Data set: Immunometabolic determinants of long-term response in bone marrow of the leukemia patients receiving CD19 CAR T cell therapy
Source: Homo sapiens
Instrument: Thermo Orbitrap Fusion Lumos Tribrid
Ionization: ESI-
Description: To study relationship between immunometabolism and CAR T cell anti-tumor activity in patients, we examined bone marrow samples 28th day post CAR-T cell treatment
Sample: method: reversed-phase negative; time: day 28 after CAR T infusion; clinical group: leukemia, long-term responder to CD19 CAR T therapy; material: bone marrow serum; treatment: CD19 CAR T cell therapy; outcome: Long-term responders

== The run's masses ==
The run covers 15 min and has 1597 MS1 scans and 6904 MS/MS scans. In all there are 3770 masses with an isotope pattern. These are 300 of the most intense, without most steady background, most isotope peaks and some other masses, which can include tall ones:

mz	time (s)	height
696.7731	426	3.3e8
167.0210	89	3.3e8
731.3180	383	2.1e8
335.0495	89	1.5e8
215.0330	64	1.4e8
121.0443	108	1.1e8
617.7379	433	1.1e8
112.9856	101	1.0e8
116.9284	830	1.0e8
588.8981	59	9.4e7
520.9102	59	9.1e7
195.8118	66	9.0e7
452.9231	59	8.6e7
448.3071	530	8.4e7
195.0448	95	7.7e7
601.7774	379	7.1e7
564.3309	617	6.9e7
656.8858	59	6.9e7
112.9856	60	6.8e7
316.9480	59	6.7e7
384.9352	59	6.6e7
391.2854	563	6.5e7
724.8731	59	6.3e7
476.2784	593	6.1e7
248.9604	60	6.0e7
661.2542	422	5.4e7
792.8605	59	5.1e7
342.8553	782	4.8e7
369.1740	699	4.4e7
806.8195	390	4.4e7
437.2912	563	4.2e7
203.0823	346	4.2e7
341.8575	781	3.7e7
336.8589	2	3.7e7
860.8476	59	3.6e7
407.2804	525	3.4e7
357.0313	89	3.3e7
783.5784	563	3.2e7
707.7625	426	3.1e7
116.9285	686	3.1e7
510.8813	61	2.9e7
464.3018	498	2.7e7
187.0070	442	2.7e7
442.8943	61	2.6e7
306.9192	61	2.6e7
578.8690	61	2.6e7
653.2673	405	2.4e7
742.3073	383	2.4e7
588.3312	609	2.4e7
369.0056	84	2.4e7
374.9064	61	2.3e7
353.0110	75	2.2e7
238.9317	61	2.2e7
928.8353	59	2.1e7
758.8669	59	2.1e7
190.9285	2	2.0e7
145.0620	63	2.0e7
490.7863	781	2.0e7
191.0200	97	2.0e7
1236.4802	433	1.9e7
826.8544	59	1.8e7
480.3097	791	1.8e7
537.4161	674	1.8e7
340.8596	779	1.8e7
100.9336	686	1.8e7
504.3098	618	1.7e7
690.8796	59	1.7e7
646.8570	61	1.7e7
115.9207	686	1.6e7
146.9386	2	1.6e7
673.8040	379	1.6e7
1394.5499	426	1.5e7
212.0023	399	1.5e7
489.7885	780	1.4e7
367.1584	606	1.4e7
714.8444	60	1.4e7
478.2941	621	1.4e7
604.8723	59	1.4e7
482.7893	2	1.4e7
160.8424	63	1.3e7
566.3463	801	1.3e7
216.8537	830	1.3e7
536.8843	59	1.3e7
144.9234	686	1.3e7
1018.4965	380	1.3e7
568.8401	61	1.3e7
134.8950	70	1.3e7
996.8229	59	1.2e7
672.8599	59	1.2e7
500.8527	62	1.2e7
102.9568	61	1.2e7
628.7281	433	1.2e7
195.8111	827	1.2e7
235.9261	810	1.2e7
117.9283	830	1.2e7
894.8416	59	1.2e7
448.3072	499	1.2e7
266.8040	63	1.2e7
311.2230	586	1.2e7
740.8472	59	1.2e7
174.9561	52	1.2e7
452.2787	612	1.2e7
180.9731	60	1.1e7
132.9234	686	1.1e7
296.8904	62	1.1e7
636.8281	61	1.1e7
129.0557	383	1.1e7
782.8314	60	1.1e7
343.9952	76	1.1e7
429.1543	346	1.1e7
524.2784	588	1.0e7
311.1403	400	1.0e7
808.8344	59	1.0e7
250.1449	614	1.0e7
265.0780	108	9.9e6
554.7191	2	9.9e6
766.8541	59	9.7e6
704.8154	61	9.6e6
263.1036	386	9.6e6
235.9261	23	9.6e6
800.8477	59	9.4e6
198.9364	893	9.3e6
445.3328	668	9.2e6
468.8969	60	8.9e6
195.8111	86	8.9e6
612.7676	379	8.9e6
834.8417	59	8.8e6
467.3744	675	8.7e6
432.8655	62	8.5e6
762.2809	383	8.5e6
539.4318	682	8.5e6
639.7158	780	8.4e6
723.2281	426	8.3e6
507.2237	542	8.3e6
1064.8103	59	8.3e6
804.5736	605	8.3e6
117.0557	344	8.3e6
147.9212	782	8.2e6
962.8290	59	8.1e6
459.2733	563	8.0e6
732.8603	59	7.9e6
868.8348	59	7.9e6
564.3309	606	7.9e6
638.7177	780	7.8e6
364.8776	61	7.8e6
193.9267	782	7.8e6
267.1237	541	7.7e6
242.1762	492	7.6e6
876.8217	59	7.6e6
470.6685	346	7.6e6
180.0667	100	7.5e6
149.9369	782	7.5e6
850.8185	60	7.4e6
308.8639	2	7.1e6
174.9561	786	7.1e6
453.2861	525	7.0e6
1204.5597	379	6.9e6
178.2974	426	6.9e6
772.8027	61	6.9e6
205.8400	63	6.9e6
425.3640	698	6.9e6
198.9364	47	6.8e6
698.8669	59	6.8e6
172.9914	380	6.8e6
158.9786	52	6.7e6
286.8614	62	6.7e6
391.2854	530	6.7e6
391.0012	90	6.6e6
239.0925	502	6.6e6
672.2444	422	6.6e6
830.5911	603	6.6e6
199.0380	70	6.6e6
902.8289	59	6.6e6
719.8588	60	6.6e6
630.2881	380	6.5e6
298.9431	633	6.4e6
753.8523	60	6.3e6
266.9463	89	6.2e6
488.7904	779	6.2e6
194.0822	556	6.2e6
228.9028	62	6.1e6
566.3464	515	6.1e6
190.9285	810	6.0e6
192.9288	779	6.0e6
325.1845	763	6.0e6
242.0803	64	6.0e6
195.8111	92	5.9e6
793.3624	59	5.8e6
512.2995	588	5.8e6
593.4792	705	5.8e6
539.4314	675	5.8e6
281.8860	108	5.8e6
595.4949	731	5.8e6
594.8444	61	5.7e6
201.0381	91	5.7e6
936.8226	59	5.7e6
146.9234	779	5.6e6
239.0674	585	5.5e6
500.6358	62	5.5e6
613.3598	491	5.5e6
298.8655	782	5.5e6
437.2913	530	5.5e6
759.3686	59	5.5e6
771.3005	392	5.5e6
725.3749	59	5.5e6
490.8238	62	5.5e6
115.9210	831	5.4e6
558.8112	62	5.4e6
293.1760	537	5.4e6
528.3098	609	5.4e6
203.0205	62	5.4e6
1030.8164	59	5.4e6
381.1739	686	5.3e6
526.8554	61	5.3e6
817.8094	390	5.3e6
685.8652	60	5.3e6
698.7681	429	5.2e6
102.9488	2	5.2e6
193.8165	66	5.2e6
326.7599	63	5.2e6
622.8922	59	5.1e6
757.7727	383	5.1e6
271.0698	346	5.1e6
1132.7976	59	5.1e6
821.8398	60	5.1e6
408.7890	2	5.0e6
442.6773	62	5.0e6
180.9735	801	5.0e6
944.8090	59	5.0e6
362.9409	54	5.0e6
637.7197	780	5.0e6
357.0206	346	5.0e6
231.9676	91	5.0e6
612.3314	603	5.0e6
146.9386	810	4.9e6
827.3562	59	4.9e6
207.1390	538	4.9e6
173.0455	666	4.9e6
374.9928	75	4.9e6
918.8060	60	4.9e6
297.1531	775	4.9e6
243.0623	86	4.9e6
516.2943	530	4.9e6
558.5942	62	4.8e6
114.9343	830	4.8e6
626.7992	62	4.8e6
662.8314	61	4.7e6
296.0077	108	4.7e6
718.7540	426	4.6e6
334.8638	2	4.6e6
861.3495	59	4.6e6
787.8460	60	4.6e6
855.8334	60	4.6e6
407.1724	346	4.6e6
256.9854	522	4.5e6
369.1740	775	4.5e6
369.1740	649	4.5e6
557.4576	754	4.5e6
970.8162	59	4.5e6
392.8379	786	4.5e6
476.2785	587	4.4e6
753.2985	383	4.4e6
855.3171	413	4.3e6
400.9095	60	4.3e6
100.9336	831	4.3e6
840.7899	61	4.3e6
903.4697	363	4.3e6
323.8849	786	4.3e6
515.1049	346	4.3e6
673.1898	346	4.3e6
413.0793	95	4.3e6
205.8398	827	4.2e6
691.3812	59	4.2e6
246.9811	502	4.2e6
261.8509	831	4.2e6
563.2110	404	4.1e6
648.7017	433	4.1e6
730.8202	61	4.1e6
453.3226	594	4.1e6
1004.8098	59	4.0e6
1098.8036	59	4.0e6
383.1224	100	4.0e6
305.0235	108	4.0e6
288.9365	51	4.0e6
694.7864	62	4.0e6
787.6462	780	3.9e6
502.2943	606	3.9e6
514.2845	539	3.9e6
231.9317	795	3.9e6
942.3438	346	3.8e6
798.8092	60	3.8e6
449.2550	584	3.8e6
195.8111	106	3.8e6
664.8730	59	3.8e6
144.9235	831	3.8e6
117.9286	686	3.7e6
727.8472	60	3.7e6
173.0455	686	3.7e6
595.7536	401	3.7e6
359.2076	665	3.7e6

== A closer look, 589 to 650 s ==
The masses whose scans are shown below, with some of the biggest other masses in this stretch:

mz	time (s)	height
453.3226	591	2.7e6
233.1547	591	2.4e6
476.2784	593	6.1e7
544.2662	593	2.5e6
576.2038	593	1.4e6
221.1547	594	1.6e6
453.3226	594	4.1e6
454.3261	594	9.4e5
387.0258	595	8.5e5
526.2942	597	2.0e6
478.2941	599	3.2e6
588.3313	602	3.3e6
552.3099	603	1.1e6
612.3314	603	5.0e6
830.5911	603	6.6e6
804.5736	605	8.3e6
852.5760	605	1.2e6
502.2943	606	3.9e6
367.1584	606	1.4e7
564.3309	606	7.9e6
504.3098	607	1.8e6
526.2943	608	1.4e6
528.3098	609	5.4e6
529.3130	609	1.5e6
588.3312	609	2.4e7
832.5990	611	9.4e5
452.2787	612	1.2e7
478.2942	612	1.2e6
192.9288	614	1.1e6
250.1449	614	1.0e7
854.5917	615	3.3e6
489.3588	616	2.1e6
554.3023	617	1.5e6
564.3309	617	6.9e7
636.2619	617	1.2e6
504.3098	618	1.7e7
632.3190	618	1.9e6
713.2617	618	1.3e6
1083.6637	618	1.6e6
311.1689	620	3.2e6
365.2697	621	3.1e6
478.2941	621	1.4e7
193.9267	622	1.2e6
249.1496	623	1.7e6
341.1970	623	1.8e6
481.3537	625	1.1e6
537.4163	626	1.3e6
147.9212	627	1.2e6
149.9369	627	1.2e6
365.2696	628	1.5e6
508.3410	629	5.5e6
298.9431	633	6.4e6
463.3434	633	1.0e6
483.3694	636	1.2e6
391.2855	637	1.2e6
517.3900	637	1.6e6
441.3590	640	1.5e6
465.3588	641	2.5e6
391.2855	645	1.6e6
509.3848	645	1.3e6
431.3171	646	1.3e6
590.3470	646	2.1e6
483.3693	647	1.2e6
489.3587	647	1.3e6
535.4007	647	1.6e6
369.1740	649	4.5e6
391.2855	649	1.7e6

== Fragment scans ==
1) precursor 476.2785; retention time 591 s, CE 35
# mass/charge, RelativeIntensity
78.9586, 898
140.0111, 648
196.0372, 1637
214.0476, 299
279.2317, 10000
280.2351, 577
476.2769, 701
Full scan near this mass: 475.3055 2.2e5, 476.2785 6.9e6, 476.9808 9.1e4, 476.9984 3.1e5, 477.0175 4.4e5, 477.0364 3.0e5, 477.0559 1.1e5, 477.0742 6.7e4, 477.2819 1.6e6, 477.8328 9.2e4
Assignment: Level 3: LPE 18:2 | C23H44NO7P | [M-H]-.
Annotated peaks:
- m/z 78.9586 O3P-
- m/z 140.0111 C2H7NO4P-
- m/z 196.0372 C5H11NO5P-
- m/z 279.2317 C18H31O2-
- m/z 476.2769 C23H43NO7P- precursor

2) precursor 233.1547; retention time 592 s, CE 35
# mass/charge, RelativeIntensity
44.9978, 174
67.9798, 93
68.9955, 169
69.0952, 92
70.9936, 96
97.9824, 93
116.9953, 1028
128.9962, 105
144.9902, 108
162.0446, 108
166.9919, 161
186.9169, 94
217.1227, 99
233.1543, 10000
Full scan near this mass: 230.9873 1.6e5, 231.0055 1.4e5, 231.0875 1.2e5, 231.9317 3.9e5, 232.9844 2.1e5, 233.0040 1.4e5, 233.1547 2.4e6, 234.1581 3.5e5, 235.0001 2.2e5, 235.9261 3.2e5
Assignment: Ion formula C15H21O2-; adduct and structure open.

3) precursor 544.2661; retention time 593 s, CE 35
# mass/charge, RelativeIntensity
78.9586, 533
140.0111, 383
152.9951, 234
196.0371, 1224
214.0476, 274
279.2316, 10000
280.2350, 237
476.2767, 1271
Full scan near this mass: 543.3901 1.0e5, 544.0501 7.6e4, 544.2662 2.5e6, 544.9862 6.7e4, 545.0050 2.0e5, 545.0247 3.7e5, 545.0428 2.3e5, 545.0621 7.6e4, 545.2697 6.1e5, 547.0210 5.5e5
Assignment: Comes out with scan 1, and together they fit one molecule, C23H44NO7P, as [M-H]- there and [M-H+HCOONa]- here. Likely the lipid LPE 18:2 (C23H44NO7P, [M-H+HCOONa]-). This ion alone may not settle the call. (p = 0.84).
Annotated peaks:
- m/z 78.9586 O3P-
- m/z 279.2316 C18H31O2-
- m/z 476.2767 C23H43NO7P- (loss of CHNaO2)

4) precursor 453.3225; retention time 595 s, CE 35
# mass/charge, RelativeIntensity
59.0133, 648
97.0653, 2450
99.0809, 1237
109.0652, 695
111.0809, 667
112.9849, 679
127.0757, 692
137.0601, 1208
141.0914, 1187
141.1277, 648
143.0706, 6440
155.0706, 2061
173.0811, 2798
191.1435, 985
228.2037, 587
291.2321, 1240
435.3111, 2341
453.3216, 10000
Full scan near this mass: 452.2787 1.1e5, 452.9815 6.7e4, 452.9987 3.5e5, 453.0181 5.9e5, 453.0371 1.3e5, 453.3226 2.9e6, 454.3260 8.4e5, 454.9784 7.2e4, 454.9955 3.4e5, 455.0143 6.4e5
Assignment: C26H45O6-; most likely C26H46O6 as [M-H]-. No structure assigned. (p = 0.98).
Annotated peaks:
- m/z 59.0133 C2H3O2-
- m/z 97.0653 C6H9O-
- m/z 99.0809 C6H11O-
- m/z 109.0652 C7H9O-
- m/z 111.0809 C7H11O-
- m/z 127.0757 C7H11O2-
- m/z 137.0601 C8H9O2-
- m/z 141.0914 C8H13O2-
- m/z 141.1277 C9H17O-
- m/z 143.0706 C7H11O3-
- m/z 155.0706 C8H11O3-
- m/z 173.0811 C8H13O4-
- m/z 191.1435 C13H19O-
- m/z 291.2321 C19H31O2-
- m/z 453.3216 C26H45O6- precursor

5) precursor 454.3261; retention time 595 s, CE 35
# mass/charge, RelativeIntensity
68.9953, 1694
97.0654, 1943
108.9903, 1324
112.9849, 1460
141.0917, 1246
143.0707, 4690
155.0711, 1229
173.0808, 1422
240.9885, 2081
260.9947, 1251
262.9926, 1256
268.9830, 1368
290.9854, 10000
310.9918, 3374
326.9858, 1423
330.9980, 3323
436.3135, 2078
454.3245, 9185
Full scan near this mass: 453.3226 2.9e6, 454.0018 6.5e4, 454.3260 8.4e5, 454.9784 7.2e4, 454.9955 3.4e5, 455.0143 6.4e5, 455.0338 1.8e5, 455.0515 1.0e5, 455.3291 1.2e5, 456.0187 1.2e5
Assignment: Ion formula C26H45O6-; adduct and structure open. The selected precursor is its M+1 isotope peak. The spectrum may be mixed.

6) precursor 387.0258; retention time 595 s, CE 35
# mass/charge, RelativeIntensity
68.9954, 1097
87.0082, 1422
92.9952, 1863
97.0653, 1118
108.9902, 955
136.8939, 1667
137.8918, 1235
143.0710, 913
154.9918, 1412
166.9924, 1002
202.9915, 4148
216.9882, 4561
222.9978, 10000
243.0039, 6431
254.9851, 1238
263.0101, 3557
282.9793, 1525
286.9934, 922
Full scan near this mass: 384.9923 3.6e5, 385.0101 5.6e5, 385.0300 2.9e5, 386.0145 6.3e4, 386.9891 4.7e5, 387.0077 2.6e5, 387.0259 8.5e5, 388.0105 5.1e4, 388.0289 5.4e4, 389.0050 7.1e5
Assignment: No confident match or formula.

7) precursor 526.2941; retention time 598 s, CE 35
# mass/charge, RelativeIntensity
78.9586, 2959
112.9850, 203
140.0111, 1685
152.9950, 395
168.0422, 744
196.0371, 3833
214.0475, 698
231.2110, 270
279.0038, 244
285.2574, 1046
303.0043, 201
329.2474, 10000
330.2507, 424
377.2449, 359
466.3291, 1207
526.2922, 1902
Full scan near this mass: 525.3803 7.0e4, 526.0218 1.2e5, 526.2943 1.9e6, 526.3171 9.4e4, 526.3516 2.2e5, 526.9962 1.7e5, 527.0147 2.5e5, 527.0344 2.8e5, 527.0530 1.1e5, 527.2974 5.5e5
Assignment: Level 3: LPE 22:5 | C27H46NO7P | [M-H]-.
Annotated peaks:
- m/z 78.9586 O3P-
- m/z 140.0111 C2H7NO4P-
- m/z 168.0422 C4H11NO4P-
- m/z 196.0371 C5H11NO5P-
- m/z 214.0475 C5H13NO6P-
- m/z 285.2574 C21H33-
- m/z 329.2474 C22H33O2-
- m/z 526.2922 C27H45NO7P- precursor

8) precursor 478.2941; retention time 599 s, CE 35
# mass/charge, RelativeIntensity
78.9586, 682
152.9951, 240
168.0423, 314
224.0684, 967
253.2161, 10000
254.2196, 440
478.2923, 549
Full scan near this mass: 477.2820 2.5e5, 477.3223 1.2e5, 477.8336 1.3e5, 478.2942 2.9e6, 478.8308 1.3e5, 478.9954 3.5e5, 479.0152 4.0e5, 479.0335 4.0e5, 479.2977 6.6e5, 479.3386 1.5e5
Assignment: C23H45NO7P-; most likely C23H46NO7P as [M-H]-. No structure assigned. (p = 0.99). Class: Glycerophospholipids.
Possible structures for C23H46NO7P [M-H]- (probability):
- CCCCCCC=CCCCCCCCC(=O)OCC(O)COP(=O)(O)OCCN(C)C (in silico) 0.15
- something else 0.85
Annotated peaks:
- m/z 78.9586 O3P-
- m/z 224.0684 C7H15NO5P-
- m/z 253.2161 C16H29O2-
- m/z 478.2923 C23H45NO7P- precursor

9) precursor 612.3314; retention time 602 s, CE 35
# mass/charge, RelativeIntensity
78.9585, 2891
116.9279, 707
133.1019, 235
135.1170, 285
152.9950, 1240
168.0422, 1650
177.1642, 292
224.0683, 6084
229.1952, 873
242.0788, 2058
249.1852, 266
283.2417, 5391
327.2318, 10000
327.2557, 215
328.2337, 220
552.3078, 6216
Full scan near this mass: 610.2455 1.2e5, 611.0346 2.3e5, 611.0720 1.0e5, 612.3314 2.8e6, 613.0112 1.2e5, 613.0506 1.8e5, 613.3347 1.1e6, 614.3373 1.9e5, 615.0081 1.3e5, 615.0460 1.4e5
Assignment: Lipid: LPC 22:6 (C30H50NO7P, [M+HCOO]-).
Annotated peaks:
- m/z 78.9585 O3P-
- m/z 152.9950 C3H6O5P-
- m/z 168.0422 C4H11NO4P-
- m/z 224.0683 C7H15NO5P-
- m/z 229.1952 C17H25-
- m/z 242.0788 C7H17NO6P-
- m/z 283.2417 C21H31-
- m/z 327.2318 C22H31O2-
- m/z 552.3078 C29H47NO7P- (loss of C2H4O2)

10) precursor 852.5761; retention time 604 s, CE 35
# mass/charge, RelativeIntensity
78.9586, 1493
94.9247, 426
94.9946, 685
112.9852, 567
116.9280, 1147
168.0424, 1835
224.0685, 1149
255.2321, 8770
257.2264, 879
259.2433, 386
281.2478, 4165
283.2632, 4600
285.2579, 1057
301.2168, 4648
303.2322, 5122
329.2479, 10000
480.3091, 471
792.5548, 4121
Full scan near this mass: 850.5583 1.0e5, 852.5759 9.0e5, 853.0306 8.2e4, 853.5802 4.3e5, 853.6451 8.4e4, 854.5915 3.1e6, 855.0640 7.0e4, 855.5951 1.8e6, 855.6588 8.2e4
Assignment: Lipid: PC 38:5 (C46H82NO8P, [M+HCOO]-). Sum composition; the individual chains are not resolved.
Annotated peaks:
- m/z 78.9586 O3P-
- m/z 168.0424 C4H11NO4P-
- m/z 224.0685 C7H15NO5P-
- m/z 255.2321 C16H31O2-
- m/z 257.2264 C19H29-
- m/z 281.2478 C18H33O2-
- m/z 283.2632 C18H35O2-
- m/z 285.2579 C21H33-
- m/z 303.2322 C20H31O2-

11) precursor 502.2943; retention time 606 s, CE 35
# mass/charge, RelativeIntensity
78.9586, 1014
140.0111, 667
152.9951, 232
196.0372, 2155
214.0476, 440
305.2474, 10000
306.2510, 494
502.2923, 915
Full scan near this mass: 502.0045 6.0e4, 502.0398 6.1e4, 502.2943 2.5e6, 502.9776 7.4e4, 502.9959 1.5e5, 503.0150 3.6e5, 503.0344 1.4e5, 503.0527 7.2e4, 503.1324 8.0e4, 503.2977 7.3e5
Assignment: LPE 20:3, C25H46NO7P, [M-H]-; lysophosphatidylethanolamine by its class-specific fragments.
Annotated peaks:
- m/z 78.9586 O3P-
- m/z 140.0111 C2H7NO4P-
- m/z 196.0372 C5H11NO5P-
- m/z 214.0476 C5H13NO6P-
- m/z 305.2474 C20H33O2-
- m/z 502.2923 C25H45NO7P- precursor

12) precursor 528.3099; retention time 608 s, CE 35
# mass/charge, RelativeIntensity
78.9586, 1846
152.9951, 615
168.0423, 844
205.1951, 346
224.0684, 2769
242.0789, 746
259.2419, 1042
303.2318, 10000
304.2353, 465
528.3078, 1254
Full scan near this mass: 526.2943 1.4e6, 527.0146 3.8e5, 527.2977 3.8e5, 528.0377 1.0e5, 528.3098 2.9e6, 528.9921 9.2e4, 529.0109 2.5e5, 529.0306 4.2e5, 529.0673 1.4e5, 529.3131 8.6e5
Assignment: Ion formula C27H47NO7P-; adduct and structure open. (p = 1.00). Class: Glycerophospholipids.
Annotated peaks:
- m/z 78.9586 O3P-
- m/z 152.9951 C3H6O5P-
- m/z 168.0423 C4H11NO4P-
- m/z 224.0684 C7H15NO5P-
- m/z 242.0789 C7H17NO6P-
- m/z 259.2419 C19H31-
- m/z 303.2318 C20H31O2-
- m/z 528.3078 C27H47NO7P- precursor

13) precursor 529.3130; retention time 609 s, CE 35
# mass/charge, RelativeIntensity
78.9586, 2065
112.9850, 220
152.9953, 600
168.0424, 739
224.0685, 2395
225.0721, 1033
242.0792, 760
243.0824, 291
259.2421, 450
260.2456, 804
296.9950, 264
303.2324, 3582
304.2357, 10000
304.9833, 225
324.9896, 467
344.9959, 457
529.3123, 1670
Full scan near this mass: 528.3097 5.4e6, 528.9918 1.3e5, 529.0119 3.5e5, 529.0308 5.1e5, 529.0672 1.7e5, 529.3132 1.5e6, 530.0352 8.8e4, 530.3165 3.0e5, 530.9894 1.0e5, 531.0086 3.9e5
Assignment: Ion formula C27H47NO7P-; adduct and structure open. The selected precursor is its M+1 isotope peak.

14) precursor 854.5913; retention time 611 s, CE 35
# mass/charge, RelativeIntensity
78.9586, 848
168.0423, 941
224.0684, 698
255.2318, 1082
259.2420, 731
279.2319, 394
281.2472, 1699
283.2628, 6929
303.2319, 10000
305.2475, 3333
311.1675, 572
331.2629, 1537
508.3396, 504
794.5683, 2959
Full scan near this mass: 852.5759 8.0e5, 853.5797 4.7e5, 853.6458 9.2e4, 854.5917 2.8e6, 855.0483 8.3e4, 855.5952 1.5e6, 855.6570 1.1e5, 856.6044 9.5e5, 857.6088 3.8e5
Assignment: Level 3: PC 18:0_20:4 | C46H84NO8P | [M+HCOO]-.
Annotated peaks:
- m/z 78.9586 O3P-
- m/z 168.0423 C4H11NO4P-
- m/z 224.0684 C7H15NO5P-
- m/z 255.2318 C16H31O2-
- m/z 259.2420 C19H31-
- m/z 281.2472 C18H33O2-
- m/z 283.2628 C18H35O2-
- m/z 303.2319 C20H31O2-
- m/z 305.2475 C20H33O2-
- m/z 331.2629 C22H35O2-
- m/z 508.3396 C25H51NO7P-
- m/z 794.5683 C45H81NO8P- (loss of C2H4O2)

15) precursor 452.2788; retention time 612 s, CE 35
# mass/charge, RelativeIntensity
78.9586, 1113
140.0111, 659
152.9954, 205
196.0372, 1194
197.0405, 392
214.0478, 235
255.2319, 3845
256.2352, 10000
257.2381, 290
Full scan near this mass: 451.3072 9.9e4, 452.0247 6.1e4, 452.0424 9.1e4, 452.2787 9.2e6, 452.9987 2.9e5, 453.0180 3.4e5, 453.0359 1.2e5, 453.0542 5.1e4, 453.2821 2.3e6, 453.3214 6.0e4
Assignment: [M-H]- of LPE 16:0, C21H44NO7P (rule-based lipid annotation). The spectrum gives chain length, not branching or attachment site.
Annotated peaks:
- m/z 78.9586 O3P-
- m/z 140.0111 C2H7NO4P-
- m/z 196.0372 C5H11NO5P-
- m/z 255.2319 C16H31O2-

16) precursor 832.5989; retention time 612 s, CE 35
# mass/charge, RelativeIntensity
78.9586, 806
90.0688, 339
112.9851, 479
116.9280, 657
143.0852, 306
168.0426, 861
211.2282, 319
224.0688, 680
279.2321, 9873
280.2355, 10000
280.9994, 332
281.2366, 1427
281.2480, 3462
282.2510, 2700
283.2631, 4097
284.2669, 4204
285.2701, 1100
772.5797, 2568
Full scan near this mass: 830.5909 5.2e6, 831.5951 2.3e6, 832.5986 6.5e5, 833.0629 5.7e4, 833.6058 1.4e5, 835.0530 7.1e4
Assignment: Ion formula probably C45H85NO10P-. The selected precursor is its M+2 isotope peak.

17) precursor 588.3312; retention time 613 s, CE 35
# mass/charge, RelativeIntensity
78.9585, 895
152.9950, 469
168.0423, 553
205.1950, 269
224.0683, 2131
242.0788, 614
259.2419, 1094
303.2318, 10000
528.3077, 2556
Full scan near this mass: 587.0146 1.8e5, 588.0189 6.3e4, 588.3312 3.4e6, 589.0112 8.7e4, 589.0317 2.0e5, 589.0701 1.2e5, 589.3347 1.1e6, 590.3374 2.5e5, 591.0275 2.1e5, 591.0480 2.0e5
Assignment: [M+HCOO]- of LPC 20:4, C28H50NO7P (rule-based lipid annotation).
Annotated peaks:
- m/z 78.9585 O3P-
- m/z 152.9950 C3H6O5P-
- m/z 168.0423 C4H11NO4P-
- m/z 224.0683 C7H15NO5P-
- m/z 242.0788 C7H17NO6P-
- m/z 259.2419 C19H31-
- m/z 303.2318 C20H31O2-
- m/z 528.3077 C27H47NO7P- (loss of C2H4O2)

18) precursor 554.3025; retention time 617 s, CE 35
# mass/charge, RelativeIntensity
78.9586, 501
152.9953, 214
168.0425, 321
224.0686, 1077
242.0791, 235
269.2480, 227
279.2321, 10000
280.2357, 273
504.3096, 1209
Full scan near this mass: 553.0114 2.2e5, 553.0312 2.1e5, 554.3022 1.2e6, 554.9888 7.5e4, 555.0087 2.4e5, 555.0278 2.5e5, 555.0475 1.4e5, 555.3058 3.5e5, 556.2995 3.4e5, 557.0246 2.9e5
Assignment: Likely the lipid LPC 18:2 (C26H50NO7P, [M+Cl]-). (p = 0.71).
Annotated peaks:
- m/z 279.2321 C18H31O2-

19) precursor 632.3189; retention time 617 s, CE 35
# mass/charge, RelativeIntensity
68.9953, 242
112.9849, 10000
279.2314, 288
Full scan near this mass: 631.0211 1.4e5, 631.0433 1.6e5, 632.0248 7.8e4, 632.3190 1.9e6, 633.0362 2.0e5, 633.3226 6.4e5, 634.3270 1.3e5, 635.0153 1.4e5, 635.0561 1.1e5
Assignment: Appears at about the same time as scan 18, and together they fit one molecule, C26H50NO7P, as [M+Cl]- there and [M+CF3COO]- here. Without that clue: Ion formula C28H52NNaO11P-; adduct and structure open. This ion alone may not settle the call. (p = 0.96).
Annotated peaks:
- m/z 112.9849 C2H2NaO4-

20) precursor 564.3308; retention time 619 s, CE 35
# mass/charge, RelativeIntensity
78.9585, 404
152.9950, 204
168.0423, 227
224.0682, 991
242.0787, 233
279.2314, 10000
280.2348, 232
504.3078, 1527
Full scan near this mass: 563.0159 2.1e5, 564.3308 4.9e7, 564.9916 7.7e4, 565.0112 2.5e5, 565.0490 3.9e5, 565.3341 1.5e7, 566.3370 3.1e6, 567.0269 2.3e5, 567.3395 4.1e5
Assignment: Comes out with scan 18, and the two masses fit one molecule, C26H50NO7P, as [M+Cl]- there and [M+HCOO]- here. Lipid: LPC 18:2 (C26H50NO7P, [M+HCOO]-).
Annotated peaks:
- m/z 78.9585 O3P-
- m/z 224.0682 C7H15NO5P-
- m/z 279.2314 C18H31O2-
- m/z 504.3078 C25H47NO7P- (loss of C2H4O2)

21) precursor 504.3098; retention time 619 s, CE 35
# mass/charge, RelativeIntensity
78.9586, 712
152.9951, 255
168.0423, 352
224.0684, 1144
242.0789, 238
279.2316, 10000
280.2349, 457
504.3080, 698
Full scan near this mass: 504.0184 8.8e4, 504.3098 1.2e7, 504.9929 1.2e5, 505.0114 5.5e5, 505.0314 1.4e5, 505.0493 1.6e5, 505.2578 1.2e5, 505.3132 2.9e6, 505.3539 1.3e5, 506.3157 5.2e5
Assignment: Ion formula C25H47NO7P-; adduct and structure open. (p = 1.00). Class: Glycerophospholipids.
Annotated peaks:
- m/z 78.9586 O3P-
- m/z 224.0684 C7H15NO5P-
- m/z 279.2316 C18H31O2-
- m/z 504.3080 C25H47NO7P- precursor

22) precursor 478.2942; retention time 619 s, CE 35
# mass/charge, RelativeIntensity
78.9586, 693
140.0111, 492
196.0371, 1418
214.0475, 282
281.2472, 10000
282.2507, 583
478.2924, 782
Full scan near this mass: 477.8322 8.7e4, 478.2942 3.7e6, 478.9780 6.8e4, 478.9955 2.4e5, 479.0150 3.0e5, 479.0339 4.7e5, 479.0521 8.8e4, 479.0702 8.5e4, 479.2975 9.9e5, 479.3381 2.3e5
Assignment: lysophosphatidylethanolamine; LPE 18:1; C23H46NO7P; [M-H]-.
Annotated peaks:
- m/z 78.9586 O3P-
- m/z 140.0111 C2H7NO4P-
- m/z 196.0371 C5H11NO5P-
- m/z 281.2472 C18H33O2-
- m/z 478.2924 C23H45NO7P- precursor

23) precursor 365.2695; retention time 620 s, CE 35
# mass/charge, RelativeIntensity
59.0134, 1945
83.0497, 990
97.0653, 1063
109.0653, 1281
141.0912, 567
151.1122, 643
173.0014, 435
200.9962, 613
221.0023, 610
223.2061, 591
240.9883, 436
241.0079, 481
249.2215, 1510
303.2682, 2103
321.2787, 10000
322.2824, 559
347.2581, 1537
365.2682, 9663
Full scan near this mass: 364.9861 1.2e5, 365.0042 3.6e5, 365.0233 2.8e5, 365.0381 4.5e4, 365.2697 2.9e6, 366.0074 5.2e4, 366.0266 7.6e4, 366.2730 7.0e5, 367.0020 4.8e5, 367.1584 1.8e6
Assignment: C22H37O4-; most likely C22H38O4 as [M-H]-. No structure assigned. (p = 0.97). Class: Fatty Acyls.
Annotated peaks:
- m/z 59.0134 C2H3O2-
- m/z 83.0497 C5H7O-
- m/z 97.0653 C6H9O-
- m/z 109.0653 C7H9O-
- m/z 141.0912 C8H13O2-
- m/z 151.1122 C10H15O-
- m/z 223.2061 C15H27O-
- m/z 249.2215 C17H29O-
- m/z 303.2682 C21H35O- (loss of CH2O3)
- m/z 321.2787 C21H37O2- (loss of CO2)
- m/z 347.2581 C22H35O3- (loss of H2O)
- m/z 365.2682 C22H37O4- precursor

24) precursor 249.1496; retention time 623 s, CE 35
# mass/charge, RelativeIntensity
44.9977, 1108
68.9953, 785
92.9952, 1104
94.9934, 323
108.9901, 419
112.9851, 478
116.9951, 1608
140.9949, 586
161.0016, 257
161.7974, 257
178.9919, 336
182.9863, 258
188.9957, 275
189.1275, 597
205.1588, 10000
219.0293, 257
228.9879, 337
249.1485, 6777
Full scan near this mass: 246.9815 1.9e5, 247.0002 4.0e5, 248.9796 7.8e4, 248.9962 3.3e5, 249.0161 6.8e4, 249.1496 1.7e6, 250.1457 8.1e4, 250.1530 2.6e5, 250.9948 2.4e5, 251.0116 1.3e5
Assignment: C15H21O3-; most likely C15H22O3 as [M-H]-. No structure assigned. (p = 0.99).
Annotated peaks:
- m/z 44.9977 CHO2-
- m/z 189.1275 C13H17O- (loss of C2H4O2)
- m/z 205.1588 C14H21O- (loss of CO2)
- m/z 249.1485 C15H21O3- precursor

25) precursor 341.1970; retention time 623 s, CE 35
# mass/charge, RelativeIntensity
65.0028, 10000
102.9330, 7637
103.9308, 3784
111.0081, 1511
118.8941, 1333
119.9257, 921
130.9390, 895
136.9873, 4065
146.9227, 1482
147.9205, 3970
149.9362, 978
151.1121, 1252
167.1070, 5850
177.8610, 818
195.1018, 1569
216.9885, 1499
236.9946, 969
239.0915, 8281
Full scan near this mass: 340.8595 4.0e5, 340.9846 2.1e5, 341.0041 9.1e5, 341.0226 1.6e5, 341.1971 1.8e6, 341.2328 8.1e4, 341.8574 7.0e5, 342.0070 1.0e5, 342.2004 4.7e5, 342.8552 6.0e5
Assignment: C18H29O6-; most likely C18H30O6 as [M-H]-. No structure assigned. (p = 0.99).
Possible structures for C18H30O6 [M-H]- (probability):
- CCCCCCOC(=O)C=C(CC(=O)OCCCCCC)C(=O)O (in silico) 0.07
- 4-O-(2-hexoxy-2-oxoethyl) 1-O-hexyl (E)-but-2-enedioate, CCCCCCOC(=O)C=CC(=O)OCC(=O)OCCCCCC 0.03
- something else 0.90
Annotated peaks:
- m/z 65.0028 C4HO-
- m/z 111.0081 C5H3O3-
- m/z 151.1121 C10H15O-
- m/z 167.1070 C10H15O2-
- m/z 195.1018 C11H15O3-
- m/z 239.0915 C12H15O5-

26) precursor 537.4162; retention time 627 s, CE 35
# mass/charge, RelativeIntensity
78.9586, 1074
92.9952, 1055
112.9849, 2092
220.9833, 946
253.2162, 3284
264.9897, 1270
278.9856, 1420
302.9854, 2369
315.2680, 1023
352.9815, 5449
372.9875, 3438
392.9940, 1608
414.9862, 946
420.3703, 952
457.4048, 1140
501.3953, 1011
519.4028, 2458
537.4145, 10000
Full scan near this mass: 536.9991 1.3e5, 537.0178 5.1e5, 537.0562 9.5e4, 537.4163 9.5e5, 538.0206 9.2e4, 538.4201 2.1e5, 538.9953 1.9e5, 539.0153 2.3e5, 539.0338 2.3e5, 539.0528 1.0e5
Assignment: Ion formula probably C32H57O6-. This scan alone may not settle the call. Much of the strong signal is not assigned to this ion. The spectrum may be mixed.

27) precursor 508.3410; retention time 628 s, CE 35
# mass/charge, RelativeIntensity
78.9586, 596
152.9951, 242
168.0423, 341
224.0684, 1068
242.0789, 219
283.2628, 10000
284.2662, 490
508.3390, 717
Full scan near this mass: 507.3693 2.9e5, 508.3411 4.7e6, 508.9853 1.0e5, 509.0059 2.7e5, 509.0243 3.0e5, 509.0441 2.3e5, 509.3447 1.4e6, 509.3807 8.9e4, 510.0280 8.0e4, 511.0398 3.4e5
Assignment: Ion formula C25H51NO7P-; adduct and structure open. (p = 1.00). Class: Glycerophospholipids.
Annotated peaks:
- m/z 78.9586 O3P-
- m/z 224.0684 C7H15NO5P-
- m/z 283.2628 C18H35O2-
- m/z 508.3390 C25H51NO7P- precursor

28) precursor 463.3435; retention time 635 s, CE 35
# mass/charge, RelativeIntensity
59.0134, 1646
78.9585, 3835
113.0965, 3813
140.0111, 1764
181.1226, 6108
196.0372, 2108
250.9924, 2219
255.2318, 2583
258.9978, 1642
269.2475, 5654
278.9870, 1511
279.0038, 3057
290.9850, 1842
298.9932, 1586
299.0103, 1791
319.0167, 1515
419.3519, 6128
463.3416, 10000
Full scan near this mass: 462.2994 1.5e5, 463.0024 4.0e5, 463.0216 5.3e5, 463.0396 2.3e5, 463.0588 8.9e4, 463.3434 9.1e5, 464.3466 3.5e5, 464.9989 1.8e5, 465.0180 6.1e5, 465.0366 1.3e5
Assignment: Ion formula probably C28H47O5-. The spectrum may be mixed.

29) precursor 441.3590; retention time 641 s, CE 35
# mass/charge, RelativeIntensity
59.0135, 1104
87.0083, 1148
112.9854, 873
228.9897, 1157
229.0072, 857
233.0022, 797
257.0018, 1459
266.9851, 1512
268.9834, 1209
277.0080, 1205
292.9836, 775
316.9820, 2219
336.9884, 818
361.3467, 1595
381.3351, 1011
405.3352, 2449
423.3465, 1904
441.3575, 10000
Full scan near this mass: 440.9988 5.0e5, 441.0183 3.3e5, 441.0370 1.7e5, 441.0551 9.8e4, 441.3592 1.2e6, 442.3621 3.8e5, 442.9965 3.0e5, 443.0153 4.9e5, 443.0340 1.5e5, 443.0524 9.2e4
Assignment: Ion formula probably C26H49O5-.

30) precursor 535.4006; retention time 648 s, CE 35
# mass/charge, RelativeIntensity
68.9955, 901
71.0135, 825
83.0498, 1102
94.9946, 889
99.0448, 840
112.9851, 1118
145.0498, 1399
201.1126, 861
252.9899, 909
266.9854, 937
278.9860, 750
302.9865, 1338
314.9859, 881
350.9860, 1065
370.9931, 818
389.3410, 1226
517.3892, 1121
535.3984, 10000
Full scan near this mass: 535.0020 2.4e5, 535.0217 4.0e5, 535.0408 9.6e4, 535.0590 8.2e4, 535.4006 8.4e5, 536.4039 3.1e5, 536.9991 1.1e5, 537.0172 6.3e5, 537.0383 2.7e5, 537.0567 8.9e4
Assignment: Ion formula probably C32H55O6-. The spectrum may be mixed.

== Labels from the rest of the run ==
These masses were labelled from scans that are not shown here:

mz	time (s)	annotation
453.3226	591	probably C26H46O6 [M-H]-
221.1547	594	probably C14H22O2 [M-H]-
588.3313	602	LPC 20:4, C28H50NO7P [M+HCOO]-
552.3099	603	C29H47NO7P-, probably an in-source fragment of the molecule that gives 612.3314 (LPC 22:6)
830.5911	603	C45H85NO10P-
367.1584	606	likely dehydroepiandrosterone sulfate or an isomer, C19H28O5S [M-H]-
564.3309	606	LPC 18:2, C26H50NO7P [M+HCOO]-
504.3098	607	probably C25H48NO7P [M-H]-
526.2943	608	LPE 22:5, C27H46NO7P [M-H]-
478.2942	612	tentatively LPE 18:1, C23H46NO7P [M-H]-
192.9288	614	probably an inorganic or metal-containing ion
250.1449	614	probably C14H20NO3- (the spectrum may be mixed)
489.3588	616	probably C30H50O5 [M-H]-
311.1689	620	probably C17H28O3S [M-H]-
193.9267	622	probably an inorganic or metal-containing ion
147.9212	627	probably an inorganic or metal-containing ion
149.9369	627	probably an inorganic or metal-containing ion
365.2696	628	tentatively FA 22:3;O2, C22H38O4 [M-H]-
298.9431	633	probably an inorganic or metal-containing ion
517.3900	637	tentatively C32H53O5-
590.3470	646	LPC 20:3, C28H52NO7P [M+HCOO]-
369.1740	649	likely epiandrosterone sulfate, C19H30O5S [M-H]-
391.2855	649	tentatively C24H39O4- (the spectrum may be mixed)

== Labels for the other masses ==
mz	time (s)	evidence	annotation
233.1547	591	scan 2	probably C15H21O2-
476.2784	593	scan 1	LPE 18:2, C23H44NO7P [M-H]-
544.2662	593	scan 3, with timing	probably [M-H+HCOONa]- of the molecule that gives 476.2784 (LPE 18:2)
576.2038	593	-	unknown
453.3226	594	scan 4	probably C26H46O6 [M-H]-
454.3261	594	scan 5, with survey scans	probably an isotope peak of 453.3226
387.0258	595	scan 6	unknown
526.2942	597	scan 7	LPE 22:5, C27H46NO7P [M-H]-
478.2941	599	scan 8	probably C23H46NO7P [M-H]-
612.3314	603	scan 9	LPC 22:6, C30H50NO7P [M+HCOO]-
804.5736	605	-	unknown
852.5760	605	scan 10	PC 38:5, C46H82NO8P [M+HCOO]-
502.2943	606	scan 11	LPE 20:3, C25H46NO7P [M-H]-
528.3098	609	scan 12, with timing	C27H47NO7P-, probably an in-source fragment of the molecule that gives 588.3312 (LPC 20:4)
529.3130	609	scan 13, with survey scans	probably an isotope peak of 528.3098
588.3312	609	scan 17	LPC 20:4, C28H50NO7P [M+HCOO]-
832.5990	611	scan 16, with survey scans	probably an isotope peak of 830.5911
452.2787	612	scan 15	LPE 16:0, C21H44NO7P [M-H]-
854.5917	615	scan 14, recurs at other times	PC 18:0_20:4, C46H84NO8P [M+HCOO]- (perhaps background, or a peak's tail)
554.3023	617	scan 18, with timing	probably [M+Cl]- of the molecule that gives 564.3309 (LPC 18:2)
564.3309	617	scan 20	LPC 18:2, C26H50NO7P [M+HCOO]-
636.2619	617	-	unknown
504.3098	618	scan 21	C25H47NO7P-
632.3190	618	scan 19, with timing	probably [M+HCOO+HCOONa]- of the molecule that gives 564.3309 (LPC 18:2)
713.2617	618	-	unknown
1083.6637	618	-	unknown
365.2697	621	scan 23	probably C22H38O4 [M-H]-
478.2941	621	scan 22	LPE 18:1, C23H46NO7P [M-H]-
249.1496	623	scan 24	probably C15H22O3 [M-H]-
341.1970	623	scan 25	probably C18H30O6 [M-H]-
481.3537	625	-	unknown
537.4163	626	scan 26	tentatively C32H57O6- (the spectrum may be mixed)
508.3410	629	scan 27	C25H51NO7P-
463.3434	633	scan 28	tentatively C28H47O5- (the spectrum may be mixed)
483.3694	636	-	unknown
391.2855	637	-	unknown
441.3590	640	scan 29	tentatively C26H49O5-
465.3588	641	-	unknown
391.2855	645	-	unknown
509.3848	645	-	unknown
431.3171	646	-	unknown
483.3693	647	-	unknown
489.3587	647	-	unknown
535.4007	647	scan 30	tentatively C32H55O6- (the spectrum may be mixed)

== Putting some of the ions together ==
- At 593 s, 2 masses probably come from one molecule, LPE 18:2 (C23H44NO7P): 476.2784 [M-H]- and 544.2662 [M-H+HCOONa]-.
- At 603 s, 2 masses probably come from one molecule, LPC 22:6 (C30H50NO7P): 612.3314 [M+HCOO]- and 552.3099 fragment.
- At 609 s, 2 masses probably come from one molecule, LPC 20:4 (C28H50NO7P): 588.3312 [M+HCOO]- and 528.3098 fragment.
- At 617 s, 3 masses probably come from one molecule, LPC 18:2 (C26H50NO7P): 564.3309 [M+HCOO]-, 554.3023 [M+Cl]- and 632.3190 [M+HCOO+HCOONa]-.